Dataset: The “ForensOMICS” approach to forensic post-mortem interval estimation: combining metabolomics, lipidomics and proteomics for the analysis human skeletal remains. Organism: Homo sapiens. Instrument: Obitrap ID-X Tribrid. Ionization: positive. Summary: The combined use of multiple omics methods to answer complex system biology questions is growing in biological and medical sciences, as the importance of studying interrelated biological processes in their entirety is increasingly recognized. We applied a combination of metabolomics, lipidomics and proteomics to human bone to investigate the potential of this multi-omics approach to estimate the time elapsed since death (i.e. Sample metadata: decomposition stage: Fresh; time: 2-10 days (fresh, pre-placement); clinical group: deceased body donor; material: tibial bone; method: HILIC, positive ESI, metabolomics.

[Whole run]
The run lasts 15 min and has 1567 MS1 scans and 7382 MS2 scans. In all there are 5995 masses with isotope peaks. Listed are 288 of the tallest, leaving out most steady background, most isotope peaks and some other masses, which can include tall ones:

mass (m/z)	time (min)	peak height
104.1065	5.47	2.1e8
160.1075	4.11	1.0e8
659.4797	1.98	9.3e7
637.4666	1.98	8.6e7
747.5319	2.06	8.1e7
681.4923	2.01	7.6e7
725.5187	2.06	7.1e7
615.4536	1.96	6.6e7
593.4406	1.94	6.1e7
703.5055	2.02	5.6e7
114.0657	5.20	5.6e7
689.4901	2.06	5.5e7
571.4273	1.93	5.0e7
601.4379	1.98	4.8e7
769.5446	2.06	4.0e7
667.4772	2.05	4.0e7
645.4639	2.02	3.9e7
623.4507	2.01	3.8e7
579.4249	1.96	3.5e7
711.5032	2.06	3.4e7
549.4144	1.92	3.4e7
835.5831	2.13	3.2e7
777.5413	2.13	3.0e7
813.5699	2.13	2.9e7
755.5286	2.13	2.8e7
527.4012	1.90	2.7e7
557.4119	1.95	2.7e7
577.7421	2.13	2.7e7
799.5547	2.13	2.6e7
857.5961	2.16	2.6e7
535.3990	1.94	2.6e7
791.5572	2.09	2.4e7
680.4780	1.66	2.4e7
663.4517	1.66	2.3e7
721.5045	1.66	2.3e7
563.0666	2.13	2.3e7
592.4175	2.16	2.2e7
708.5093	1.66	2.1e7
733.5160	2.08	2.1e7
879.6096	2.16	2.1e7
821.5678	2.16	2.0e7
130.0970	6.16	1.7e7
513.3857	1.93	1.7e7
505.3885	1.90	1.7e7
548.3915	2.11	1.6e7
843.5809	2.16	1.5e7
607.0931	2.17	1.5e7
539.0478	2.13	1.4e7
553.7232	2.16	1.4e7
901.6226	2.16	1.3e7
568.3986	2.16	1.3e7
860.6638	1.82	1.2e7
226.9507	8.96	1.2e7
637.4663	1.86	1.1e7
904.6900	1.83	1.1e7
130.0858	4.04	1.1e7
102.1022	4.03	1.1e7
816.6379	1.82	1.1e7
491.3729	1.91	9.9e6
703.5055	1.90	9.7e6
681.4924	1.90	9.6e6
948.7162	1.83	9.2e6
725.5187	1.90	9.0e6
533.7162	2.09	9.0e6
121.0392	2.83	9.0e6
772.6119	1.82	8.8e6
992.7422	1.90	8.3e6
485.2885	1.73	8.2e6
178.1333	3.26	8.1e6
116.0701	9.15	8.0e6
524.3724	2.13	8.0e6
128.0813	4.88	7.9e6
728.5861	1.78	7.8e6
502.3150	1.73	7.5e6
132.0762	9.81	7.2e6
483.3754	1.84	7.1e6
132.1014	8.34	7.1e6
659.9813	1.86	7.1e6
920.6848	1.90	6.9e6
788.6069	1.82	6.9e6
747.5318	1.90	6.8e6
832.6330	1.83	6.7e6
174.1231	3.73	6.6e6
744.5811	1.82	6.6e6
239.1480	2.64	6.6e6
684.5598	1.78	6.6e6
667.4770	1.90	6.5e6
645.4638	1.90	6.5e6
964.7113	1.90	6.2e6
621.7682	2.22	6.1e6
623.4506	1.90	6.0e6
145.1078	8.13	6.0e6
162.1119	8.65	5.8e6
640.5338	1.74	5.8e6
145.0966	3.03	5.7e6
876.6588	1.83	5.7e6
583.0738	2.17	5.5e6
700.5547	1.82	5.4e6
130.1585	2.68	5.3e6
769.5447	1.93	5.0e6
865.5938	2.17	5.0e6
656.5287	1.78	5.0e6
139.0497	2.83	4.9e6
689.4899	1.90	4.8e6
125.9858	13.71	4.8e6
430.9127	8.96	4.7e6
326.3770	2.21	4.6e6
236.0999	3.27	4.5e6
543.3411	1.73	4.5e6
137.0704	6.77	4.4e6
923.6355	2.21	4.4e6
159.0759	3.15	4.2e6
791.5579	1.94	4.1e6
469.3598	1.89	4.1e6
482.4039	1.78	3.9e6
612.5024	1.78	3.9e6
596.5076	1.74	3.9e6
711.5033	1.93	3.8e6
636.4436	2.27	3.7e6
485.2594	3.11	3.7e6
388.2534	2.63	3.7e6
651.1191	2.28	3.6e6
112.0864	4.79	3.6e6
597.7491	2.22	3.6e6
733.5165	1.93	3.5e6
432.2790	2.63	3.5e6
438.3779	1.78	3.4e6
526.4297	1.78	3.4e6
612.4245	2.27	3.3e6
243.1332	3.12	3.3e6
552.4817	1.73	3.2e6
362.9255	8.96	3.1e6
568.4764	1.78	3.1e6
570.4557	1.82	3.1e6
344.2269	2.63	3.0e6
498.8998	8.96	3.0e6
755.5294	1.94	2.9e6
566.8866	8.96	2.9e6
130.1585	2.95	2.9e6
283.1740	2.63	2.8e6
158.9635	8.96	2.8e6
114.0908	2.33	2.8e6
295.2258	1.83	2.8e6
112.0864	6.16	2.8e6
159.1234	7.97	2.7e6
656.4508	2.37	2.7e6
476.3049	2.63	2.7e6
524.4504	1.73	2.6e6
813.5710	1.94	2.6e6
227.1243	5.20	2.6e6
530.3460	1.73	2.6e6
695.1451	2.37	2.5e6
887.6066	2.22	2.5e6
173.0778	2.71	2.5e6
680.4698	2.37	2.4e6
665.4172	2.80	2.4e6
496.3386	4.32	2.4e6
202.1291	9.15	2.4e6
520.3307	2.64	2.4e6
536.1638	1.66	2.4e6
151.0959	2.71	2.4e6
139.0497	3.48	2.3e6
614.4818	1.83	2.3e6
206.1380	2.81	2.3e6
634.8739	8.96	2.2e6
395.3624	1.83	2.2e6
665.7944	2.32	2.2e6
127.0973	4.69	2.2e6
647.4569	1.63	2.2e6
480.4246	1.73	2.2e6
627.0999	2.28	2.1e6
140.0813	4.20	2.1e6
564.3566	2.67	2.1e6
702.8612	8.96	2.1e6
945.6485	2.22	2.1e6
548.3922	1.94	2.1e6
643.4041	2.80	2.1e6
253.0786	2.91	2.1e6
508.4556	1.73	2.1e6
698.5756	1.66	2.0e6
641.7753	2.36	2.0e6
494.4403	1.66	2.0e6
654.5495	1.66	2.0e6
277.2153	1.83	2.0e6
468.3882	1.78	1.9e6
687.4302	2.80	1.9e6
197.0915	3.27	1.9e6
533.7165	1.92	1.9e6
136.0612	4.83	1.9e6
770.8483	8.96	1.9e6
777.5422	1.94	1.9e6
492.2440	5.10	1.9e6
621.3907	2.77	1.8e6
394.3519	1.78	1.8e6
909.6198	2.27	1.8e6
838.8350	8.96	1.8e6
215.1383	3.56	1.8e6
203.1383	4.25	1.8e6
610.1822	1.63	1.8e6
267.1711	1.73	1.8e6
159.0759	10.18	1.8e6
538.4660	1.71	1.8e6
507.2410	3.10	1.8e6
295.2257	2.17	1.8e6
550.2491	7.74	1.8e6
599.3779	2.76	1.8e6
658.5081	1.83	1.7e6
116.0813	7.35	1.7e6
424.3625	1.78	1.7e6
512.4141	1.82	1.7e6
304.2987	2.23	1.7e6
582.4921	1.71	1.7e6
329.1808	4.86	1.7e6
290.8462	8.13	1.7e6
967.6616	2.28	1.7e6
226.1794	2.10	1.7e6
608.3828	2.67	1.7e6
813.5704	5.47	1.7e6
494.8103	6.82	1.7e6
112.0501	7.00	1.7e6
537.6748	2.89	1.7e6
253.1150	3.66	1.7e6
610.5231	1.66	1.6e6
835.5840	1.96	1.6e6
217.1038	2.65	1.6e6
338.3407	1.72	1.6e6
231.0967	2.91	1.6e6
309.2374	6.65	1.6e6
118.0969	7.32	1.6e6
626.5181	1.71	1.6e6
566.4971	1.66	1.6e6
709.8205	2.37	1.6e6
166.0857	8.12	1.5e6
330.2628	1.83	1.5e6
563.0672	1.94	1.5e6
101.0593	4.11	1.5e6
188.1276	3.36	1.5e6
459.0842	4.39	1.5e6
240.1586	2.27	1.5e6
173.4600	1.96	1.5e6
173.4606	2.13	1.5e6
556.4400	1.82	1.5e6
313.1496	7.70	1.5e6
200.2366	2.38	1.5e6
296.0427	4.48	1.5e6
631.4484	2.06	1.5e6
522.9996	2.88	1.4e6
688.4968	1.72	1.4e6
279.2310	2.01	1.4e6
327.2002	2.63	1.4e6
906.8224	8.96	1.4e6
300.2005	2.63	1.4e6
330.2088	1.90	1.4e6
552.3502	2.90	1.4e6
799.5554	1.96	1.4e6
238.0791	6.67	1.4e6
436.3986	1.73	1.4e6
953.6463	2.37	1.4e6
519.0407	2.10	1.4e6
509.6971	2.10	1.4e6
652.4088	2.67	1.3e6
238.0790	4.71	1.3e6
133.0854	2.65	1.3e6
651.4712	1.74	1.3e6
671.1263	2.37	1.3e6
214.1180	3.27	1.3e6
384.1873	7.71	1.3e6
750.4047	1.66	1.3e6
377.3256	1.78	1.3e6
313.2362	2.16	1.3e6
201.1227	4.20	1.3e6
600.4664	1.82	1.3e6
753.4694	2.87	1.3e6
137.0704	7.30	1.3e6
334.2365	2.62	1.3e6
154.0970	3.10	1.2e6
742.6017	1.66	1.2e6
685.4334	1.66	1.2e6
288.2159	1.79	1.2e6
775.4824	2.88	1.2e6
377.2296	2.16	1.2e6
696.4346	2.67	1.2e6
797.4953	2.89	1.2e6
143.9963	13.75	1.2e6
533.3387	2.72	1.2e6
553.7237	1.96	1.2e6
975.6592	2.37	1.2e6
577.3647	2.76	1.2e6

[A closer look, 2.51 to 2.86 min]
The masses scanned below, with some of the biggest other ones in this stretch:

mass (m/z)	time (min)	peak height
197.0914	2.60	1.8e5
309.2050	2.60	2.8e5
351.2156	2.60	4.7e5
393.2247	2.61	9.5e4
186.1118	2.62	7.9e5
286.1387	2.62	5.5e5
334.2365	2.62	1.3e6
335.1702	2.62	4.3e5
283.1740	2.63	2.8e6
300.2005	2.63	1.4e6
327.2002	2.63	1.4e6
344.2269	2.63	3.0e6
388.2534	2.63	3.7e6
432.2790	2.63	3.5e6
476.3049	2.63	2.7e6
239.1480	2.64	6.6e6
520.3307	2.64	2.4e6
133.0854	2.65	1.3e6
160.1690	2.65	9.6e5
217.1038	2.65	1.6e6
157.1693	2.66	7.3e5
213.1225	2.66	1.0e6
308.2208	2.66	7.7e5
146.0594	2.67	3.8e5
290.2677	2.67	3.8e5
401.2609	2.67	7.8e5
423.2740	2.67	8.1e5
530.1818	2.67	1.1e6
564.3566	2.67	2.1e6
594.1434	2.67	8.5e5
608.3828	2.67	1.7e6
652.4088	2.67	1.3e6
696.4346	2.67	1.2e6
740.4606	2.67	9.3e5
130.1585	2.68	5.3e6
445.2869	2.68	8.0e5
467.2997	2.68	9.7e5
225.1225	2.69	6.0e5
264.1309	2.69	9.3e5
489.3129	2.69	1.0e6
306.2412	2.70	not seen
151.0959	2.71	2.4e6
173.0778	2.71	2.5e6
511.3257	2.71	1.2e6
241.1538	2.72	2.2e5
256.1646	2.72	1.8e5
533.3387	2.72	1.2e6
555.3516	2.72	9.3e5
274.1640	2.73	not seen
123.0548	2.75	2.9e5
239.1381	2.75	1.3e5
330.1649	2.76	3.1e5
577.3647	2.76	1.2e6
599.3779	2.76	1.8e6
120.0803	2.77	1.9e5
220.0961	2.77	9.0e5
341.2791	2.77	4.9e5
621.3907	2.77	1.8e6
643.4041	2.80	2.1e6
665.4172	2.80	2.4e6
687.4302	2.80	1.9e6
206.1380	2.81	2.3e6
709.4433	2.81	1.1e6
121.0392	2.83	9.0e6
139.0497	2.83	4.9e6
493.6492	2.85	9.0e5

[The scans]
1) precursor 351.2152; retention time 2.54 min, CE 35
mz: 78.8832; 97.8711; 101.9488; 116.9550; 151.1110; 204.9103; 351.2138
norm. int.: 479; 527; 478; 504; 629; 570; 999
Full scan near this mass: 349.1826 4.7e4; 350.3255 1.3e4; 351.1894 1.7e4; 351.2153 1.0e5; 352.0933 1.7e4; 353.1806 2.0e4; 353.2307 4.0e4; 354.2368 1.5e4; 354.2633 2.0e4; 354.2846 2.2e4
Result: A weak lead: FA 20:5;O3, C20H30O5, [M+H]+.

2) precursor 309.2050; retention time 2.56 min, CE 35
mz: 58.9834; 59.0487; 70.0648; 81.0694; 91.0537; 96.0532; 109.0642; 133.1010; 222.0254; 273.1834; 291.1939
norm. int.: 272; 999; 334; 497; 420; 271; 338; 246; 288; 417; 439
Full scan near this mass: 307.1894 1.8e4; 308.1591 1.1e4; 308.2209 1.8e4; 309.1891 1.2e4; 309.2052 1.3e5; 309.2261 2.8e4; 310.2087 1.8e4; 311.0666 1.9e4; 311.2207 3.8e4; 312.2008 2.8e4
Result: Precursor loses H2O to 291.1939, 2 H2O to 273.1834.

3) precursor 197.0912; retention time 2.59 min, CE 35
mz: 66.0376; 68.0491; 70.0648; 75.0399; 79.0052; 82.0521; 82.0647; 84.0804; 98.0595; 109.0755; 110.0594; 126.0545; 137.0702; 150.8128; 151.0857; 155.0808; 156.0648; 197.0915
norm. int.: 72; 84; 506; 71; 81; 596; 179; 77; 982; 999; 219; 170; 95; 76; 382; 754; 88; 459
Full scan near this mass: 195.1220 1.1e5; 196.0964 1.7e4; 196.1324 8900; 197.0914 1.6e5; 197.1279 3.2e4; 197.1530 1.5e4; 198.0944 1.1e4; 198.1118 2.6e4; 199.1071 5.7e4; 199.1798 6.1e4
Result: Composition C9H13N2O3+; not identified further.
Peaks:
  197.0915: precursor
  156.0648: C7H10NO3+ (loss of C2H3N)
  155.0808: C7H11N2O2+ (loss of C2H2O)
  151.0857: C8H11N2O+ (loss of CH2O2)
  137.0702: C7H9N2O+ (loss of C2H4O2)
  126.0545: C6H8NO2+ (loss of C3H5NO)
  110.0594: C6H8NO+ (loss of C3H5NO2)
  109.0755: C6H9N2+ (loss of C3H4O3)
  98.0595: C5H8NO+ (loss of C4H5NO2)
  84.0804: C5H10N+ (loss of C4H3NO3)
  82.0647: C5H8N+ (loss of C4H5NO3)
  70.0648: C4H8N+ (loss of C5H5NO3)
  68.0491: C4H6N+ (loss of C5H7NO3)

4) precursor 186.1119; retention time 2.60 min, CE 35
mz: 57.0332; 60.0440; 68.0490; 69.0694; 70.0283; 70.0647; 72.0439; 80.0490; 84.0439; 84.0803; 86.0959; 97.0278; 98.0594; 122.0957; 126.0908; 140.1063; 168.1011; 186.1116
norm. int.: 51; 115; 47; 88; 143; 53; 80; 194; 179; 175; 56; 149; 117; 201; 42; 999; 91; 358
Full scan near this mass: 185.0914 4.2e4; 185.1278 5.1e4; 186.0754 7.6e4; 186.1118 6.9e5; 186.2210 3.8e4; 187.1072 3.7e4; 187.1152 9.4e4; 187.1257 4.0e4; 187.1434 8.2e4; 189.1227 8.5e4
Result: Composition C9H16NO3+; not identified further.
Peaks:
  186.1116: precursor
  168.1011: C9H14NO2+ (loss of H2O)
  140.1063: C8H14NO+ (loss of CH2O2)
  126.0908: C7H12NO+ (loss of C2H4O2)
  122.0957: C8H12N+ (loss of CH2O2 + H2O)
  98.0594: C5H8NO+ (loss of C4H8O2)
  97.0278: C5H5O2+ (loss of C4H11NO)
  86.0959: C5H12N+ (loss of C4H4O3)
  84.0803: C5H10N+ (loss of C4H6O3)
  84.0439: C4H6NO+ (loss of C5H10O2)
  80.0490: C5H6N+ (loss of C4H10O3)
  72.0439: C3H6NO+ (loss of C6H10O2)
  70.0647: C4H8N+ (loss of C5H8O3)
  70.0283: C3H4NO+ (loss of C6H12O2)
  69.0694: C5H9+ (loss of C4H7NO3)
  68.0490: C4H6N+ (loss of C5H10O3)
  60.0440: C2H6NO+ (loss of C7H10O2)
  57.0332: C3H5O+ (loss of C6H11NO2)

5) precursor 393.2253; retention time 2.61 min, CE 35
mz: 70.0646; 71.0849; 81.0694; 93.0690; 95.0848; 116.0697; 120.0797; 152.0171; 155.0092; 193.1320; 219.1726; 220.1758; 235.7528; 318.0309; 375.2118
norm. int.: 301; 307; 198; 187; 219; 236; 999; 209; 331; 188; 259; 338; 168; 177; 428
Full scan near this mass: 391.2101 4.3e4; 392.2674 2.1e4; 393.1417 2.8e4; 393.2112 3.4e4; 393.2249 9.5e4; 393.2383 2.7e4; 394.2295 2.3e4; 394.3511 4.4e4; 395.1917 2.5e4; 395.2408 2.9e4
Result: No confident match or formula.

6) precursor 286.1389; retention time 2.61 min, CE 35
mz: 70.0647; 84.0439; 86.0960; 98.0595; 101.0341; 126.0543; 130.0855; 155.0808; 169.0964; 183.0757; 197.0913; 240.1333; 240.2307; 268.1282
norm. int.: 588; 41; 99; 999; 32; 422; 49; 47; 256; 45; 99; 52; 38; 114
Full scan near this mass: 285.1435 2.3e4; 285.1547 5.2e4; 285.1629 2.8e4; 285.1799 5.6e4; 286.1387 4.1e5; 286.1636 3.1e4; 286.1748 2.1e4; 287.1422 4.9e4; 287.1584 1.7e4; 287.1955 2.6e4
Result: Ion C12H20N3O5+, likely [M+H]+ of C12H19N3O5; structure open.
Peaks:
  268.1282: C12H18N3O4+ (loss of H2O)
  240.1333: C11H18N3O3+ (loss of CH2O2)
  197.0913: C9H13N2O3+ (loss of C3H7NO2)
  183.0757: C8H11N2O3+ (loss of C4H9NO2)
  169.0964: C8H13N2O2+ (loss of C4H7NO3)
  155.0808: C7H11N2O2+ (loss of C5H9NO3)
  130.0855: C6H12NO2+ (loss of C6H8N2O3)
  126.0543: C6H8NO2+ (loss of C6H12N2O3)
  98.0595: C5H8NO+ (loss of C7H12N2O4)
  86.0960: C5H12N+
  84.0439: C4H6NO+
  70.0647: C4H8N+
Possible structures for C12H19N3O5 [M+H]+ (probability):
  CC(NC(=O)C(C)NC(=O)C1CCCN1C=O)C(=O)O (in silico) (0.22)
  not listed (0.78)

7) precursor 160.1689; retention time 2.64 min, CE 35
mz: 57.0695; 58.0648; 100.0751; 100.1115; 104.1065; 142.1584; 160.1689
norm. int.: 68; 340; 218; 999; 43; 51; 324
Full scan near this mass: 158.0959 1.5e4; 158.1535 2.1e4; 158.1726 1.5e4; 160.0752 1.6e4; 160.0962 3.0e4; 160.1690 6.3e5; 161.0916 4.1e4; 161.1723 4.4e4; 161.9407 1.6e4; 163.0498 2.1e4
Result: Ion C9H22NO+, likely [M+H]+ of C9H21NO; structure open.
Peaks:
  160.1689: precursor
  142.1584: C9H20N+ (loss of H2O)
  104.1065: C5H14NO+ (loss of C4H8)
  100.1115: C6H14N+ (loss of C3H8O)
  58.0648: C3H8N+ (loss of C6H14O)
  57.0695: C4H9+ (loss of C5H13NO)
Possible structures for C9H21NO [M+H]+ (probability):
  4-[butyl(methyl)amino]butan-2-ol, CCCCN(C)CCC(C)O (in silico) (0.15)
  not listed (0.85)

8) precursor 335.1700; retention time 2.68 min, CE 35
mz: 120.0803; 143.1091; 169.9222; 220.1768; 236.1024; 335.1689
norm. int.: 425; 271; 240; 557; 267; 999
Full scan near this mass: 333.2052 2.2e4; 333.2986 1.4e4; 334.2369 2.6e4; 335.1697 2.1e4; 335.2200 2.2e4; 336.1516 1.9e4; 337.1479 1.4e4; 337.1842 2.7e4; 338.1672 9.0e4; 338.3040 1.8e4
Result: Tentative composition C16H23N4O4+. A better scan would help confirm this. The spectrum may be mixed.

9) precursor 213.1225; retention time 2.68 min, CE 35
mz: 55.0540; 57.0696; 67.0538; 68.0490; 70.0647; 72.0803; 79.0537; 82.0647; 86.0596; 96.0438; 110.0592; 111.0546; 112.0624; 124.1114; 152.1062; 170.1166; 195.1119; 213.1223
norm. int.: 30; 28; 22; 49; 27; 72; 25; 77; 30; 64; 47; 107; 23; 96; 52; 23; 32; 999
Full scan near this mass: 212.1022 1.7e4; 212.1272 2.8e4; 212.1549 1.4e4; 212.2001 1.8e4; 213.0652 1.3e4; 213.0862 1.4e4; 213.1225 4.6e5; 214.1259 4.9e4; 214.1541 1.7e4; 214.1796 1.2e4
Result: Ion C10H17N2O3+, likely [M+H]+ of C10H16N2O3; structure open.
Peaks:
  213.1223: precursor
  195.1119: C10H15N2O2+ (loss of H2O)
  170.1166: C9H16NO2+ (loss of HNCO)
  152.1062: C9H14NO+ (loss of CH3NO2)
  124.1114: C8H14N+ (loss of C2H3NO3)
  111.0546: C5H7N2O+ (loss of C5H10O2)
  110.0592: C6H8NO+ (loss of C4H9NO2)
  96.0438: C5H6NO+ (loss of C5H11NO2)
  86.0596: C4H8NO+ (loss of C6H9NO2)
  82.0647: C5H8N+ (loss of C5H9NO3)
  79.0537: C6H7+ (loss of C4H10N2O3)
  72.0803: C4H10N+ (loss of C6H7NO3)
  70.0647: C4H8N+ (loss of C6H9NO3)
  68.0490: C4H6N+ (loss of C6H11NO3)
  67.0538: C5H7+ (loss of C5H10N2O3)
  57.0696: C4H9+ (loss of C6H8N2O3)
  55.0540: C4H7+ (loss of C6H10N2O3)

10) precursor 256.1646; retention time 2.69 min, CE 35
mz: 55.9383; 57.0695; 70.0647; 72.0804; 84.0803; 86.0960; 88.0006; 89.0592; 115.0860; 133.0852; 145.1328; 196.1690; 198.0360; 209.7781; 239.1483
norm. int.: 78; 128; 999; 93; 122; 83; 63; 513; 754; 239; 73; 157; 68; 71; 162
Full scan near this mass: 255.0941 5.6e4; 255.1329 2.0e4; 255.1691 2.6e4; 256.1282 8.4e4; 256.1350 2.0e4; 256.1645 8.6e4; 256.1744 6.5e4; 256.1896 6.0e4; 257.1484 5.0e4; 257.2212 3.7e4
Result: Ion C12H22N3O3+, likely [M+H]+ of C12H21N3O3; structure open. A better scan would help confirm this. The spectrum may be mixed.
Peaks:
  145.1328: C7H17N2O+ (loss of C5H5NO2)
  115.0860: C5H11N2O+ (loss of C7H11NO2)
  86.0960: C5H12N+ (loss of C7H10N2O3)
  84.0803: C5H10N+ (loss of C7H12N2O3)
  72.0804: C4H10N+ (loss of C8H12N2O3)
  70.0647: C4H8N+ (loss of C8H14N2O3)
  57.0695: C4H9+ (loss of C8H13N3O3)

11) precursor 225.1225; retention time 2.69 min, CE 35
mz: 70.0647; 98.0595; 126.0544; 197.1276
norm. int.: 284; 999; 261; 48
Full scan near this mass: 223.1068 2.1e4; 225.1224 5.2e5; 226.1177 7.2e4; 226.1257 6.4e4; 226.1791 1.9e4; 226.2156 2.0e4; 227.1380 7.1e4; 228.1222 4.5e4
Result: Composition C11H17N2O3+; not identified further.
Peaks:
  197.1276: C10H17N2O2+ (loss of CO)
  126.0544: C6H8NO2+ (loss of C5H9NO)
  98.0595: C5H8NO+ (loss of C6H9NO2)
  70.0647: C4H8N+ (loss of C7H9NO3)
Possible structures (probability):
  O=CC1CCCN1C(=O)C1CCCN1C=O as [M+H]+ (0.27)
  CC(C)C(NC(=O)C1CCCN1C=O)C(=O)O as [M+H-H2O]+ (in silico) (0.04)
  not listed (0.69)

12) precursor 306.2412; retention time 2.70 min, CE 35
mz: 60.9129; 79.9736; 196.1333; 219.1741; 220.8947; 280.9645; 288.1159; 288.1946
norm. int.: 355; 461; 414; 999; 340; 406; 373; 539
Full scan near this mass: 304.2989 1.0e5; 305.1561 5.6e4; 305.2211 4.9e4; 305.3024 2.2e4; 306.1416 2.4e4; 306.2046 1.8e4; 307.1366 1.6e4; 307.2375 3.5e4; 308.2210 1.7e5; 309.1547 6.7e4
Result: Tentative composition C19H32NO2+.

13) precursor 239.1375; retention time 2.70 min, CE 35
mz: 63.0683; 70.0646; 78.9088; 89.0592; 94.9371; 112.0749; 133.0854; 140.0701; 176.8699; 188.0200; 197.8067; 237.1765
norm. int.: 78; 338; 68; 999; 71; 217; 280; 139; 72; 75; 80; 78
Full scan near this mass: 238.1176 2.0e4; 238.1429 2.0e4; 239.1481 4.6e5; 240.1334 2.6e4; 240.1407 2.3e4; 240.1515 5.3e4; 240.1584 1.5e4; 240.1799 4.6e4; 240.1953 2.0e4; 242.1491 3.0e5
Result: Unknown. The spectrum may be mixed.

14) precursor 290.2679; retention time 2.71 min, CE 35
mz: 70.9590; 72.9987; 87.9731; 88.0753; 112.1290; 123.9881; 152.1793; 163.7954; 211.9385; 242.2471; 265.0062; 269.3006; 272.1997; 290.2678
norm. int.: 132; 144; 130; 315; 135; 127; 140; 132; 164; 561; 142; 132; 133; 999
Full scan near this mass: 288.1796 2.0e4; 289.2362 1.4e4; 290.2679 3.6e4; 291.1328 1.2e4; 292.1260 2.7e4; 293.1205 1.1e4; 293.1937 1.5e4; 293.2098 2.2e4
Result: Tentative composition C16H36NO3+.

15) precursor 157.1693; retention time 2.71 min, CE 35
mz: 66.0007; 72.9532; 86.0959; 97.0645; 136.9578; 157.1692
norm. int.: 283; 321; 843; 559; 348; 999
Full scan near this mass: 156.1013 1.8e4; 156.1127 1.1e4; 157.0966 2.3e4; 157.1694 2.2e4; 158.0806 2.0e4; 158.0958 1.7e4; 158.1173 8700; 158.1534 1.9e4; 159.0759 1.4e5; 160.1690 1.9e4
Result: Ion C9H21N2+, likely [M+H]+ of C9H20N2; structure open. The spectrum may be mixed.

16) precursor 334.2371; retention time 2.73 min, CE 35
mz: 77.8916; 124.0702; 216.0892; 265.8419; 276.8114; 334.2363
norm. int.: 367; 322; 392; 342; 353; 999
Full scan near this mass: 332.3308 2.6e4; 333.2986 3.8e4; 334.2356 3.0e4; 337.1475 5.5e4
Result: Composition C20H32NO3+; not identified further. A better scan would help confirm this. Some main peaks are unassigned, so the spectrum may be mixed.

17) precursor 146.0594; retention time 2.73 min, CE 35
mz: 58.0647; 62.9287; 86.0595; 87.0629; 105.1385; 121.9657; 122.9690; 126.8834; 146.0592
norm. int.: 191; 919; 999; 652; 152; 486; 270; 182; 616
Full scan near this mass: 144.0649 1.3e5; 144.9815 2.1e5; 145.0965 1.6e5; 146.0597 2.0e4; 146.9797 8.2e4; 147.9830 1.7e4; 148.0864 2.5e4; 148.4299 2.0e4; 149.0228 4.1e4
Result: Tentative composition C9H8NO+. Some main peaks are unassigned, so the spectrum may be mixed.

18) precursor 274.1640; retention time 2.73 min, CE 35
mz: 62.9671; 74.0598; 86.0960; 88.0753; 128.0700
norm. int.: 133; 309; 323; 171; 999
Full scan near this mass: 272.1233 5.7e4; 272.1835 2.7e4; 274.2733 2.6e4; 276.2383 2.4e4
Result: Tentative composition C13H24NO5+.
Peaks:
  128.0700: C6H10NO2+ (loss of C7H14O3)
  88.0753: C4H10NO+ (loss of C9H14O4)
  86.0960: C5H12N+ (loss of C8H12O5)
  74.0598: C3H8NO+

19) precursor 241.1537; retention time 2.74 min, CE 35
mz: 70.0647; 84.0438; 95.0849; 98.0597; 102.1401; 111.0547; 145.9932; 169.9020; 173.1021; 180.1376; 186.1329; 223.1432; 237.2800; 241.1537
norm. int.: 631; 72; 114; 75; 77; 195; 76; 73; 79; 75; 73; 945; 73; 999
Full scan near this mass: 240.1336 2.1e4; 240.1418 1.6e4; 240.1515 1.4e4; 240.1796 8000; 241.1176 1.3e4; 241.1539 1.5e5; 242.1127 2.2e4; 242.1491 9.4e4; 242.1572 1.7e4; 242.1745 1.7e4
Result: Composition C12H21N2O3+; not identified further.
Peaks:
  241.1537: precursor
  223.1432: C12H19N2O2+ (loss of H2O)
  180.1376: C11H18NO+ (loss of CH3NO2)
  111.0547: C5H7N2O+ (loss of C7H14O2)
  98.0597: C5H8NO+ (loss of C7H13NO2)
  95.0849: C7H11+ (loss of C5H10N2O3)
  84.0438: C4H6NO+ (loss of C8H15NO2)
  70.0647: C4H8N+ (loss of C8H13NO3)

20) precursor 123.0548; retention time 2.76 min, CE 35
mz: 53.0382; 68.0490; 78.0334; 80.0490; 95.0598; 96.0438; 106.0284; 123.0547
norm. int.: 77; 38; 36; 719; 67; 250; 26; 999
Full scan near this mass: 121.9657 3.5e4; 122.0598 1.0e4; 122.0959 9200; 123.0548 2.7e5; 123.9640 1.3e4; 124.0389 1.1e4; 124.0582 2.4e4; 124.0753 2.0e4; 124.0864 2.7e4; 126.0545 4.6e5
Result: C6H6N2O, seen as [M+H]+. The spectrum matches Nicotinamide, NC(=O)c1cccnc1 (MSI level 2).
Peaks:
  123.0547: precursor
  106.0284: C6H4NO+ (loss of NH3)
  96.0438: C5H6NO+ (loss of HCN)
  80.0490: C5H6N+ (loss of HNCO)
  78.0334: C5H4N+ (loss of CH3NO)
  68.0490: C4H6N+ (loss of C2HNO)
  53.0382: C4H5+ (loss of C2H2N2O)

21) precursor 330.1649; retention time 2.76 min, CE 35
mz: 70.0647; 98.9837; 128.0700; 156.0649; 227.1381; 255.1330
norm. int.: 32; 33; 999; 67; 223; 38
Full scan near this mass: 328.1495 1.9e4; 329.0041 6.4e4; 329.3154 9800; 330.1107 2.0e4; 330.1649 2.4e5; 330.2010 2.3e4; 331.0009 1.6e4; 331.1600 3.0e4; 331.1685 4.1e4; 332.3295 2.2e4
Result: Ion C14H24N3O6+, likely [M+H]+ of C14H23N3O6; structure open.
Peaks:
  227.1381: C11H19N2O3+ (loss of C3H5NO3)
  156.0649: C7H10NO3+ (loss of C7H14N2O3)
  128.0700: C6H10NO2+

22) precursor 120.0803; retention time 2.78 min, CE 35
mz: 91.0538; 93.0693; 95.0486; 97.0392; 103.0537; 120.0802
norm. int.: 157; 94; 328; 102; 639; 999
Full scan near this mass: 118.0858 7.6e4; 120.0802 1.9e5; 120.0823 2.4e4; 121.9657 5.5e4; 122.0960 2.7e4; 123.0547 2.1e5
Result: Composition C8H10N+; not identified further. Possibly formed in the source.
Peaks:
  120.0802: precursor
  103.0537: C8H7+ (loss of NH3)
  93.0693: C7H9+ (loss of HCN)
  91.0538: C7H7+ (loss of CH3N)

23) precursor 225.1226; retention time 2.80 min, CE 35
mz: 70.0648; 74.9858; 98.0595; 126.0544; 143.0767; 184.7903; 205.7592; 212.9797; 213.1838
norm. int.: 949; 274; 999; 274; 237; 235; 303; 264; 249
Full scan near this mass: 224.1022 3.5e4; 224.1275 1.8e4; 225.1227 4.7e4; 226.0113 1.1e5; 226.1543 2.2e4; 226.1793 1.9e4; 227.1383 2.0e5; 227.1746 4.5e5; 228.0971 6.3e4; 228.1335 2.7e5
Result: Ion C11H17N2O3+, likely [M+H]+ of C11H16N2O3; structure open. A better scan would help confirm this.
Peaks:
  126.0544: C6H8NO2+ (loss of C5H9NO)
  98.0595: C5H8NO+ (loss of C6H9NO2)
  70.0648: C4H8N+ (loss of C7H9NO3)

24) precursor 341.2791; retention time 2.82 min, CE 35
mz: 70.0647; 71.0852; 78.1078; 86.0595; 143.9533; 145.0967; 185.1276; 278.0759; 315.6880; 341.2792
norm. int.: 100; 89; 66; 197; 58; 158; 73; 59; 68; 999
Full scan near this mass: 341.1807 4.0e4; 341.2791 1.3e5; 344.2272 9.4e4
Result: Tentative composition C19H37N2O3+.
Peaks:
  341.2792: precursor
  185.1276: C9H17N2O2+ (loss of C10H20O)
  145.0967: C6H13N2O2+ (loss of C13H24O)
  86.0595: C4H8NO+
  71.0852: C5H11+
  70.0647: C4H8N+
Possible structures for C19H36N2O3 [M+H]+ (probability):
  CCCCCCCCCCCC1=[N+](CCO)CCN1CCC(=O)[O-] (0.12)
  not listed (0.88)

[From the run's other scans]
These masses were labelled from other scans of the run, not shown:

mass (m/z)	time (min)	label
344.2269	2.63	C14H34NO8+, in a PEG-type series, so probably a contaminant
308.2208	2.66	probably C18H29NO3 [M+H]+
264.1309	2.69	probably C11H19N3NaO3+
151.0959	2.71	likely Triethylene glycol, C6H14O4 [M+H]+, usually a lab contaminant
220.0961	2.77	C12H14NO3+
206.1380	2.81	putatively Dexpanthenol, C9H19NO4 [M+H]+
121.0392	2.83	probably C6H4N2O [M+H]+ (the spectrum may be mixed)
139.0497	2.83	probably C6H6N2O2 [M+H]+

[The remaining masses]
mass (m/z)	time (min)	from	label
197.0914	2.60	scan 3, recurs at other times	C9H13N2O3+ (perhaps background, or a peak's tail)
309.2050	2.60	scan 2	unlabelled
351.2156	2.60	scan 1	tentatively FA 20:5;O3, C20H30O5 [M+H]+
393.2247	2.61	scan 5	unlabelled
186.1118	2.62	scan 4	C9H16NO3+
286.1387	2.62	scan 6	probably C12H19N3O5 [M+H]+
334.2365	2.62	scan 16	probably C20H32NO3+ (the spectrum may be mixed)
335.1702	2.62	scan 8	tentatively C16H23N4O4+ (the spectrum may be mixed)
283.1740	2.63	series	likely an ethoxylated polymer, in a series with steps of C2H4O
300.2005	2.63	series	likely an ethoxylated polymer, in a series with steps of C2H4O
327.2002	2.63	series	likely an ethoxylated polymer, in a series with steps of C2H4O
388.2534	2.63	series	likely an ethoxylated polymer, in a series with steps of C2H4O
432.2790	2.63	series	likely an ethoxylated polymer, in a series with steps of C2H4O
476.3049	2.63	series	likely an ethoxylated polymer, in a series with steps of C2H4O
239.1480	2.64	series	likely an ethoxylated polymer, in a series with steps of C2H4O
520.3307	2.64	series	likely an ethoxylated polymer, in a series with steps of C2H4O
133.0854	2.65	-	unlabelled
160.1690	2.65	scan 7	probably C9H21NO [M+H]+
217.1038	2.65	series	likely an ethoxylated polymer, in a series with steps of C2H4O
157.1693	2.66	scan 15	probably C9H20N2 [M+H]+ (the spectrum may be mixed)
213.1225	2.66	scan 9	probably C10H16N2O3 [M+H]+
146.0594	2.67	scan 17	tentatively C9H8NO+ (the spectrum may be mixed)
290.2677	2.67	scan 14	tentatively C16H36NO3+
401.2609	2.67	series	likely an ethoxylated polymer, in a series with steps of C2H4O
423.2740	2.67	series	likely an ethoxylated polymer, in a series with steps of C2H4O
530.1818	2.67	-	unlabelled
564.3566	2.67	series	likely an ethoxylated polymer, in a series with steps of C2H4O
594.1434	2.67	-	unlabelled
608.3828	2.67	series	likely an ethoxylated polymer, in a series with steps of C2H4O
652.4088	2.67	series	likely an ethoxylated polymer, in a series with steps of C2H4O
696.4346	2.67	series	likely an ethoxylated polymer, in a series with steps of C2H4O
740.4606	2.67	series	likely an ethoxylated polymer, in a series with steps of C2H4O
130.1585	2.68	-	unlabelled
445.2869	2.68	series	likely an ethoxylated polymer, in a series with steps of C2H4O
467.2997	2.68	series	likely an ethoxylated polymer, in a series with steps of C2H4O
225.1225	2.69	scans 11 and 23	probably C11H16N2O3 [M+H]+
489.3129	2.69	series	likely an ethoxylated polymer, in a series with steps of C2H4O
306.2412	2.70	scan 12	tentatively C19H32NO2+ (not in the survey scan, so doubtful)
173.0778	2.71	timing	probably [M+Na]+ of the molecule that gives 151.0959 (likely Triethylene glycol), usually a lab contaminant
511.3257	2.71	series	likely an ethoxylated polymer, in a series with steps of C2H4O
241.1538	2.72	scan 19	C12H21N2O3+
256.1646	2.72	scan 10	probably C12H21N3O3 [M+H]+ (the spectrum may be mixed)
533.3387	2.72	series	likely an ethoxylated polymer, in a series with steps of C2H4O
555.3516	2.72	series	likely an ethoxylated polymer, in a series with steps of C2H4O
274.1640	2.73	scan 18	tentatively C13H24NO5+ (not in the survey scan, so doubtful)
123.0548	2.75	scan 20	putatively Nicotinamide, C6H6N2O [M+H]+
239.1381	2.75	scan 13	unlabelled
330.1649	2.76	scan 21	probably C14H23N3O6 [M+H]+
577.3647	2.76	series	likely an ethoxylated polymer, in a series with steps of C2H4O
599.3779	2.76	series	likely an ethoxylated polymer, in a series with steps of C2H4O
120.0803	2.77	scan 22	C8H10N+
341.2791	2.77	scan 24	tentatively C19H37N2O3+
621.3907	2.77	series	likely an ethoxylated polymer, in a series with steps of C2H4O
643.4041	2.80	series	likely an ethoxylated polymer, in a series with steps of C2H4O
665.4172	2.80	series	likely an ethoxylated polymer, in a series with steps of C2H4O
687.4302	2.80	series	likely an ethoxylated polymer, in a series with steps of C2H4O
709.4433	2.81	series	likely an ethoxylated polymer, in a series with steps of C2H4O
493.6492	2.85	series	likely an ethoxylated polymer, in a series with steps of C2H4O

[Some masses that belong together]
- At 2.71 min, 2 masses probably come from one molecule, likely Triethylene glycol (C6H14O4), usually a lab contaminant: 151.0959 [M+H]+ and 173.0778 [M+Na]+.